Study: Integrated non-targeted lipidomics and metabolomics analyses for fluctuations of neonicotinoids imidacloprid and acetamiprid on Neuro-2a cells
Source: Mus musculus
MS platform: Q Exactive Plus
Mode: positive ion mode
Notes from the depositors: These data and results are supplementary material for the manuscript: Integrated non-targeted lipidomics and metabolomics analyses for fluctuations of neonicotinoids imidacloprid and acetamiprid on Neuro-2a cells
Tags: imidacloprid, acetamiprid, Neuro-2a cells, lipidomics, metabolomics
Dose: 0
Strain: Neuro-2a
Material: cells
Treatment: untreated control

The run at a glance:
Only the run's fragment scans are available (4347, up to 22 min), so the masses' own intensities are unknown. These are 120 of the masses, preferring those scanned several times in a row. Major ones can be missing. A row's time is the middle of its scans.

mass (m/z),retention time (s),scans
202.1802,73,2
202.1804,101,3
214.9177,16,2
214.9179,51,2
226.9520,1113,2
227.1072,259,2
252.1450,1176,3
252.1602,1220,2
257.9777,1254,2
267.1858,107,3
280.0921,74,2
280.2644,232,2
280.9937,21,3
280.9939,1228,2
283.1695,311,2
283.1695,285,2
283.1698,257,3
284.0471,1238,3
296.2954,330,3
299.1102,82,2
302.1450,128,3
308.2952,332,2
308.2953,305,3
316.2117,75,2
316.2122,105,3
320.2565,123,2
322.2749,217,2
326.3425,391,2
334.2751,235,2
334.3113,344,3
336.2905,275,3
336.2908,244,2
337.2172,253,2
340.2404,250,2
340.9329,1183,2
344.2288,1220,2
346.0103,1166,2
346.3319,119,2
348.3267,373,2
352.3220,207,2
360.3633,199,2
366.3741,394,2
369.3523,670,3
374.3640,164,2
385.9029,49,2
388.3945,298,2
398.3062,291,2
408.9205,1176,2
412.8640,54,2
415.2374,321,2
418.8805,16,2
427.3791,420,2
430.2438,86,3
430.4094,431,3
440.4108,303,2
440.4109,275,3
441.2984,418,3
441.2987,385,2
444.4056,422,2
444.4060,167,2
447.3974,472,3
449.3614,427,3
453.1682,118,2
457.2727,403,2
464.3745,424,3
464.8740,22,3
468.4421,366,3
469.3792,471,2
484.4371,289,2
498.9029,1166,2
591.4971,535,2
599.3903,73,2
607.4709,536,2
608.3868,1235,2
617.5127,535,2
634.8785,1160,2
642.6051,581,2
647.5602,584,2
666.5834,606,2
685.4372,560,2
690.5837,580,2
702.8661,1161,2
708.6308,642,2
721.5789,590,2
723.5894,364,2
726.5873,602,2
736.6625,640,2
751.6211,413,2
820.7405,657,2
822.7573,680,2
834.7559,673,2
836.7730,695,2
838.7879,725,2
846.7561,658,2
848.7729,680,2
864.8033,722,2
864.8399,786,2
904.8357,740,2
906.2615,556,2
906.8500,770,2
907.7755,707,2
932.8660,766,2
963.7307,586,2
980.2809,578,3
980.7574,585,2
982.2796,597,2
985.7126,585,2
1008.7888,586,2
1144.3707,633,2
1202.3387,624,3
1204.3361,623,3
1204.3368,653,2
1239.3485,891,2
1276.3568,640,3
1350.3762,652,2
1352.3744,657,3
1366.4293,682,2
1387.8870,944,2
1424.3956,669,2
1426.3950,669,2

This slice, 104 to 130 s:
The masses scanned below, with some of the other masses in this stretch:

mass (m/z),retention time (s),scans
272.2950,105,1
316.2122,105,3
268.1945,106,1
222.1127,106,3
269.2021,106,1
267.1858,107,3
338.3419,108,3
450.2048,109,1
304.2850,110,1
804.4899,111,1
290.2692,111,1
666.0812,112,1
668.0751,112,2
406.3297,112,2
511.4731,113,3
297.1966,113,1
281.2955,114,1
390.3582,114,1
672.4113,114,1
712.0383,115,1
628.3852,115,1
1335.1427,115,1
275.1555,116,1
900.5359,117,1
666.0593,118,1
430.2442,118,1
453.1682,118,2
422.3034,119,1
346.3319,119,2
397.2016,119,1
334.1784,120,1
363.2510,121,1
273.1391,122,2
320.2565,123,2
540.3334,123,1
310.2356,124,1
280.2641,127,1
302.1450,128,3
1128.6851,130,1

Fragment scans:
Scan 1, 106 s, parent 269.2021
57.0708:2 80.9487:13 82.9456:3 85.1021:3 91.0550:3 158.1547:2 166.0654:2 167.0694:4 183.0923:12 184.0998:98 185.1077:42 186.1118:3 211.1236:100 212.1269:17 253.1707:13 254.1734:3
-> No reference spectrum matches. Tentative formulas, best first: C18H25N2+, score 0.75. Top candidate: [M+H]+ of C18H24N2. Under C18H25N2+: assigned ions: 253.1707 C17H21N2+, 211.1236 C14H15N2+, 185.1077 C12H13N2+, 183.0923 C12H11N2+.

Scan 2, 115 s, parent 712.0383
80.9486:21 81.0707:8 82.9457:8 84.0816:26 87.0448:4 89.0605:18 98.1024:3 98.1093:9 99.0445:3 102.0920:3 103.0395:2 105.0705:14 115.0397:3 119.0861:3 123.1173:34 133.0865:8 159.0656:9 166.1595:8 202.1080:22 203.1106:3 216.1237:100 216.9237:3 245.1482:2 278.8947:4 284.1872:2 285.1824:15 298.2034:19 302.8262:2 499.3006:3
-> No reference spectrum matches. Formula: undetermined. By mass alone: 166.1595 C11H20N+, 133.0865 C6H13O3+, 105.0705 C8H9+, 89.0605 C4H9O2+, 84.0816 C5H10N+, 81.0707 C6H9+. Often a marker: 89.0605 (polyethylene glycol unit), 84.0816 (lysine or pipecolate immonium); isomers are possible.

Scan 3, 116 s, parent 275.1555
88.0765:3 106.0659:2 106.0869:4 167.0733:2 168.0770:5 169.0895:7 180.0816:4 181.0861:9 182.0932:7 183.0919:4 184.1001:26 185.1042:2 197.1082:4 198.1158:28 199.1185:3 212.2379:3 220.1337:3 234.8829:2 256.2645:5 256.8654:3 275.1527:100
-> Ion C19H19N2+, likely [M+H]+ of C19H18N2; structure open. Estimated probability 0.98. Class: Benzene and substituted derivatives.
Chance of each structure for C19H18N2 [M+H]+:
  PTPD, Cc1ccccc1Nc1ccc(Nc2ccccc2)cc1 (0.21)
  4-N-(3-methylphenyl)-1-N-phenylbenzene-1,4-diamine, Cc1cccc(Nc2ccc(Nc3ccccc3)cc2)c1 (0.12)
  4-N-(4-methylphenyl)-1-N-phenylbenzene-1,4-diamine, Cc1ccc(Nc2ccc(Nc3ccccc3)cc2)cc1 (0.10)
  none of these (0.57)
Annotated peaks:
  106.0659 = C7H8N+
  169.0895 = C12H11N+•
  180.0816 = C13H10N+ (C6H9N lost)
  183.0919 = C12H11N2+ (C7H8 lost)
  184.1001 = C12H12N2+•
  197.1082 = C13H13N2+ (C6H6 lost)
  198.1158 = C13H14N2+•
  275.1527 = C19H19N2+ precursor

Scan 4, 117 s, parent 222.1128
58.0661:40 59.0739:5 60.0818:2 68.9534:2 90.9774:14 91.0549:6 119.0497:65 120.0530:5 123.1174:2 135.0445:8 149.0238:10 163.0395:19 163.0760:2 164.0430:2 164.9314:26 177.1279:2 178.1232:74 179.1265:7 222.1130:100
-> Composition C12H16NO3+; not identified further. Estimated probability 1.00.
Chance of each structure for C12H16NO3 [M]+:
  C[N+](C)(C)CC(=O)c1ccc(C(=O)O)cc1 (in silico) (0.09)
  C[N+](C)(C)C(C(=O)O)C(=O)c1ccccc1 (in silico) (0.07)
  none of these (0.84)
Annotated peaks:
  58.0661 = C3H8N+
  91.0549 = C7H7+
  119.0497 = C8H7O+
  135.0445 = C8H7O2+ (C4H9NO lost)
  149.0238 = C8H5O3+ (C4H11N lost)
  163.0395 = C9H7O3+ (C3H9N lost)
  178.1232 = C11H16NO+ (CO2 lost)
  222.1130 = C12H16NO3+ precursor

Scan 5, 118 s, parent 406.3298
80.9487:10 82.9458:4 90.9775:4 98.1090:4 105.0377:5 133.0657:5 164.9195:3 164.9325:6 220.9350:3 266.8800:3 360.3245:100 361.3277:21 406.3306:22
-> Composition C23H45NNaO3+; not identified further. This ion alone may not settle the call. Estimated probability 0.93.
Annotated peaks:
  133.0657 = C9H9O+
  360.3245 = C22H43NNaO+ (CH2O2 lost)
  406.3306 = C23H45NNaO3+ precursor

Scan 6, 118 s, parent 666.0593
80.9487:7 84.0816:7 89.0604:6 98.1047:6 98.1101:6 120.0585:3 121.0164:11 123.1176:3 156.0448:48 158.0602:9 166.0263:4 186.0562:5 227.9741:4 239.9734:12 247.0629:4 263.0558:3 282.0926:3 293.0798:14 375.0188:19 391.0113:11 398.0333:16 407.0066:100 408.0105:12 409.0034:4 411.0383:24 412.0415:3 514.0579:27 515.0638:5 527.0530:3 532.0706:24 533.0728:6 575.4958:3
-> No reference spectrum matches. Formula: undetermined. By mass alone: 89.0604 C4H9O2+, 84.0816 C5H10N+.

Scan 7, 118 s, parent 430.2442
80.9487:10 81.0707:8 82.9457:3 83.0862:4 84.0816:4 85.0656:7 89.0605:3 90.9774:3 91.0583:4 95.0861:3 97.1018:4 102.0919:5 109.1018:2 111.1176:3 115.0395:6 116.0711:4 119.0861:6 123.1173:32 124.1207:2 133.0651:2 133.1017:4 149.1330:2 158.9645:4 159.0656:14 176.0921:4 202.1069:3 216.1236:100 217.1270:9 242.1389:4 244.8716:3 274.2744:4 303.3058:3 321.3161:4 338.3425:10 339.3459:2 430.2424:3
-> [M+H]+ of C21H35NO8, probably COC(=O)CCC(=O)OCCN1C(C)(C)CC(OC(=O)CCC(=O)OC)CC1(C)C. Estimated probability 0.74.
Chance of each structure for C21H35NO8 [M+H]+:
  COC(=O)CCC(=O)OCCN1C(C)(C)CC(OC(=O)CCC(=O)OC)CC1(C)C (0.74)
  none of these (0.26)
Annotated peaks:
  81.0707 = C6H9+
  84.0816 = C5H10N+ tetrahydropyridinium (piperidine type)
  85.0656 = C5H9O+
  102.0919 = C5H12NO+
  115.0395 = C5H7O3+ (piece *C(=O)CCC(=O)OC)
  119.0861 = C9H11+
  159.0656 = C7H11O4+ (piece *CCOC(=O)CCC(=O)OC)
  176.0921 = C7H14NO4+
  216.1236 = C10H18NO4+
  242.1389 = C12H20NO4+
  430.2424 = C21H36NO8+ precursor

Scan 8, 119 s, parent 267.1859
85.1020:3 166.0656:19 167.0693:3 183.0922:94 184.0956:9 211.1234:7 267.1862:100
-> Composition C18H23N2+; not identified further. Estimated probability 1.00.
Chance of each structure for C18H22N2 [M+H]+:
  CC(C)CC(C)N=C1C=CC(=Nc2ccccc2)C=C1 (0.30)
  CCC(C)C(C)N=C1C=CC(=Nc2ccccc2)C=C1 (0.04)
  none of these (0.66)
Annotated peaks:
  166.0656 = C12H8N+
  183.0922 = C12H11N2+ (C6H12 lost)
  211.1234 = C14H15N2+ (C4H8 lost)
  267.1862 = C18H23N2+ precursor

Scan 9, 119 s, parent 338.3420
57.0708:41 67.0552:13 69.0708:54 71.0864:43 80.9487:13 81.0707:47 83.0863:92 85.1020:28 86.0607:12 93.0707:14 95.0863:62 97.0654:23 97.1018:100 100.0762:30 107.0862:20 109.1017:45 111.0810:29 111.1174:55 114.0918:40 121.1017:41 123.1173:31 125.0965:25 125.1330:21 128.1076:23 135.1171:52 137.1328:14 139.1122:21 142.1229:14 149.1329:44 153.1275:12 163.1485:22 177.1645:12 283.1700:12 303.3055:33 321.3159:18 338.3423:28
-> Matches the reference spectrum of FA 22:1 amide: C22H43NO, ion [M+H]+. (fatty acid amide).
Annotated peaks:
  57.0708 = C4H9+
  67.0552 = C5H7+
  69.0708 = C5H9+
  71.0864 = C5H11+
  81.0707 = C6H9+
  83.0863 = C6H11+
  85.1020 = C6H13+
  86.0607 = C4H8NO+
  93.0707 = C7H9+
  95.0863 = C7H11+
  97.0654 = C6H9O+
  97.1018 = C7H13+
  100.0762 = C5H10NO+
  107.0862 = C8H11+
  109.1017 = C8H13+
  111.0810 = C7H11O+
  111.1174 = C8H15+
  114.0918 = C6H12NO+
  121.1017 = C9H13+
  125.0965 = C8H13O+
  125.1330 = C9H17+
  128.1076 = C7H14NO+
  135.1171 = C10H15+
  137.1328 = C10H17+
  139.1122 = C9H15O+
  142.1229 = C8H16NO+
  149.1329 = C11H17+
  153.1275 = C10H17O+
  163.1485 = C12H19+
  177.1645 = C13H21+
  303.3055 = C22H39+ (H2O + NH3 lost)
  321.3159 = C22H41O+ (NH3 lost)
  338.3423 = C22H44NO+ precursor

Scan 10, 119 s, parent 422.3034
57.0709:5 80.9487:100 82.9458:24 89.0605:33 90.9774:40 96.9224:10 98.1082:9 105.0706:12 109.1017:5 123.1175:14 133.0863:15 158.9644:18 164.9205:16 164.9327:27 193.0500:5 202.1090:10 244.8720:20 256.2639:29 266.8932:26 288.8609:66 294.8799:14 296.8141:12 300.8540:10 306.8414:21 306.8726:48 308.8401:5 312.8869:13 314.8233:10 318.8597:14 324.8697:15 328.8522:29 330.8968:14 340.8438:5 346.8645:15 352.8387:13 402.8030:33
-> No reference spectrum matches. Formula: undetermined. By mass alone: 109.1017 C8H13+, 105.0706 C8H9+, 89.0605 C4H9O2+. Often a marker: 89.0605 (polyethylene glycol unit); isomers are possible.

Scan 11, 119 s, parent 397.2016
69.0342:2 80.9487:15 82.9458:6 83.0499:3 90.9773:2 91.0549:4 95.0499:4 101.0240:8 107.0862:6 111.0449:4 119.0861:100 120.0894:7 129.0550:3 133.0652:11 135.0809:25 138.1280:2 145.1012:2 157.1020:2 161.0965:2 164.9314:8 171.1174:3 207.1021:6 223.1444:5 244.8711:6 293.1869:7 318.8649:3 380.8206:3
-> Precursor ion composition C24H29O5+; no structure assigned.
Annotated peaks:
  101.0240 = C4H5O3+
  107.0862 = C8H11+
  119.0861 = C9H11+
  133.0652 = C9H9O+
  135.0809 = C9H11O+
  207.1021 = C12H15O3+

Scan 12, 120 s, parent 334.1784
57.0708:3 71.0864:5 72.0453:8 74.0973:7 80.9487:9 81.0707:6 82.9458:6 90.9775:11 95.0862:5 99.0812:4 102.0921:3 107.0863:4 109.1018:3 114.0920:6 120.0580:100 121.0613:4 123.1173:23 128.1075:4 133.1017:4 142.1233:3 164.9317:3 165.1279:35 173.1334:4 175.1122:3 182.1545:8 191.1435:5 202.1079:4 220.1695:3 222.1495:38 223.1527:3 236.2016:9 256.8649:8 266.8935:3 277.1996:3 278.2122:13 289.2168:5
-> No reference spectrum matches. Tentative formulas, best first: C15H29NO5P+, score 0.53. Top candidate: [M+H]+ of C15H28NO5P. Under C15H29NO5P+: fragments: 236.2016 C15H26NO+, 222.1495 C13H20NO2+, 191.1435 C13H19O+, 182.1545 C11H20NO+, 165.1279 C11H17O+, 114.0920 C6H12NO+, 107.0863 C8H11+, 95.0862 C7H11+, 81.0707 C6H9+, 74.0973 C4H12N+, 72.0453 C3H6NO+, 71.0864 C5H11+.

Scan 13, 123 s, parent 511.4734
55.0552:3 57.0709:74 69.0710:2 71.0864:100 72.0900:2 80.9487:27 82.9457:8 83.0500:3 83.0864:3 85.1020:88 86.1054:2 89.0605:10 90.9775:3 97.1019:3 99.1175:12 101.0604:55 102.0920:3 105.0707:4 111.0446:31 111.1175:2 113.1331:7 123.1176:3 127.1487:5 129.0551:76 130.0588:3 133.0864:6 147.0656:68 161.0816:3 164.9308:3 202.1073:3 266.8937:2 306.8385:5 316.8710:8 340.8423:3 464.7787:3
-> Composition C32H63O4+; not identified further. Estimated probability 0.92.
Annotated peaks:
  57.0709 = C4H9+
  71.0864 = C5H11+
  85.1020 = C6H13+
  99.1175 = C7H15+
  101.0604 = C5H9O2+
  111.0446 = C6H7O2+
  113.1331 = C8H17+
  127.1487 = C9H19+
  129.0551 = C6H9O3+
  147.0656 = C6H11O4+

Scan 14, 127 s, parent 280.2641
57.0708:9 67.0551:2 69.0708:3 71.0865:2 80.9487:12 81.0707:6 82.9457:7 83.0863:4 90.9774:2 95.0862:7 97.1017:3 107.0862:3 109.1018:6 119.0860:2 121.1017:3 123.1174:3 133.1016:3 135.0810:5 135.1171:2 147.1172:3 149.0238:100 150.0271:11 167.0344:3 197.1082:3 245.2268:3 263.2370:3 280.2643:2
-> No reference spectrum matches. Formula: undetermined. By mass alone: 109.1018 C8H13+, 95.0862 C7H11+, 81.0707 C6H9+, 57.0708 C4H9+.

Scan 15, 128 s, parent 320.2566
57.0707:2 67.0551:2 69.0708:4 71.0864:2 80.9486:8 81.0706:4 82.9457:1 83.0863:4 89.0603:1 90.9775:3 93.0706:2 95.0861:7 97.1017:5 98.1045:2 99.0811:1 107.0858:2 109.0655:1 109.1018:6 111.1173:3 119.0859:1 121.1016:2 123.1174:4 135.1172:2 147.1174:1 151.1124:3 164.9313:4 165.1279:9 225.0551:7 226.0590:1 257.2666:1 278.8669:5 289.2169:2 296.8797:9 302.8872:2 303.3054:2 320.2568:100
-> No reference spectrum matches. Formula: undetermined. By mass alone: 119.0859 C9H11+, 111.1173 C8H15+, 109.1018 C8H13+, 109.0655 C7H9O+, 107.0858 C8H11+, 99.0811 C6H11O+, 97.1017 C7H13+, 95.0861 C7H11+, 93.0706 C7H9+, 89.0603 C4H9O2+, 83.0863 C6H11+, 81.0706 C6H9+, 71.0864 C5H11+, 69.0708 C5H9+, 67.0551 C5H7+, 57.0707 C4H9+.

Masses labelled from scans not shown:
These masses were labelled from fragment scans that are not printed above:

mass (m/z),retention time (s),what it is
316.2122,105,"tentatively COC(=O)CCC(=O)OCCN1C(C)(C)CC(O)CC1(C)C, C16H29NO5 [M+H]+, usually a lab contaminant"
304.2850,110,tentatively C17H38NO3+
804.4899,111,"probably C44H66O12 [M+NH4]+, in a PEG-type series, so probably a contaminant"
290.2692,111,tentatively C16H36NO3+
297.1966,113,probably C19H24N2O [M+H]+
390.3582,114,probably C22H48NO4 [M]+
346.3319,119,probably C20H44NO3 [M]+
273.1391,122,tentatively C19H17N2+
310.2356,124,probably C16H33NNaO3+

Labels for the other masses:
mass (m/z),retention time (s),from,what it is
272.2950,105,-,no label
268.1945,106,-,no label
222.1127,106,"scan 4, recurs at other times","C12H16NO3+ (perhaps background, or a peak's tail)"
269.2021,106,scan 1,no label
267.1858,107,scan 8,C18H23N2+
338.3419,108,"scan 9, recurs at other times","putatively FA 22:1 amide, C22H43NO [M+H]+, usually a lab contaminant (perhaps background, or a peak's tail)"
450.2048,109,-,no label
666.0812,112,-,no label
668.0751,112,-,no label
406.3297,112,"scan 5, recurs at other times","probably C23H45NNaO3+ (perhaps background, or a peak's tail)"
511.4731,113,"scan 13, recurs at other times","C32H63O4+ (perhaps background, or a peak's tail)"
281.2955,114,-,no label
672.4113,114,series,"probably an ethoxylated polymer, one of a series with steps of C2H4O"
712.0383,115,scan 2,no label
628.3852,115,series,"probably an ethoxylated polymer, one of a series with steps of C2H4O"
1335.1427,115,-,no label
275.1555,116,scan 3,probably C19H18N2 [M+H]+
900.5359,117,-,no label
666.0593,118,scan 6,no label
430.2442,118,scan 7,"likely COC(=O)CCC(=O)OCCN1C(C)(C)CC(OC(=O)CCC(=O)OC)CC1(C)C, C21H35NO8 [M+H]+, usually a lab contaminant"
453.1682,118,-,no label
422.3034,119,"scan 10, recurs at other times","no label (perhaps background, or a peak's tail)"
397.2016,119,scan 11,C24H29O5+
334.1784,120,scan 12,no label
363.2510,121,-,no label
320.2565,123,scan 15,no label
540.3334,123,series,"probably an ethoxylated polymer, one of a series with steps of C2H4O"
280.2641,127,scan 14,no label
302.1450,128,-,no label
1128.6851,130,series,"probably an ethoxylated polymer, one of a series with steps of C2H4O"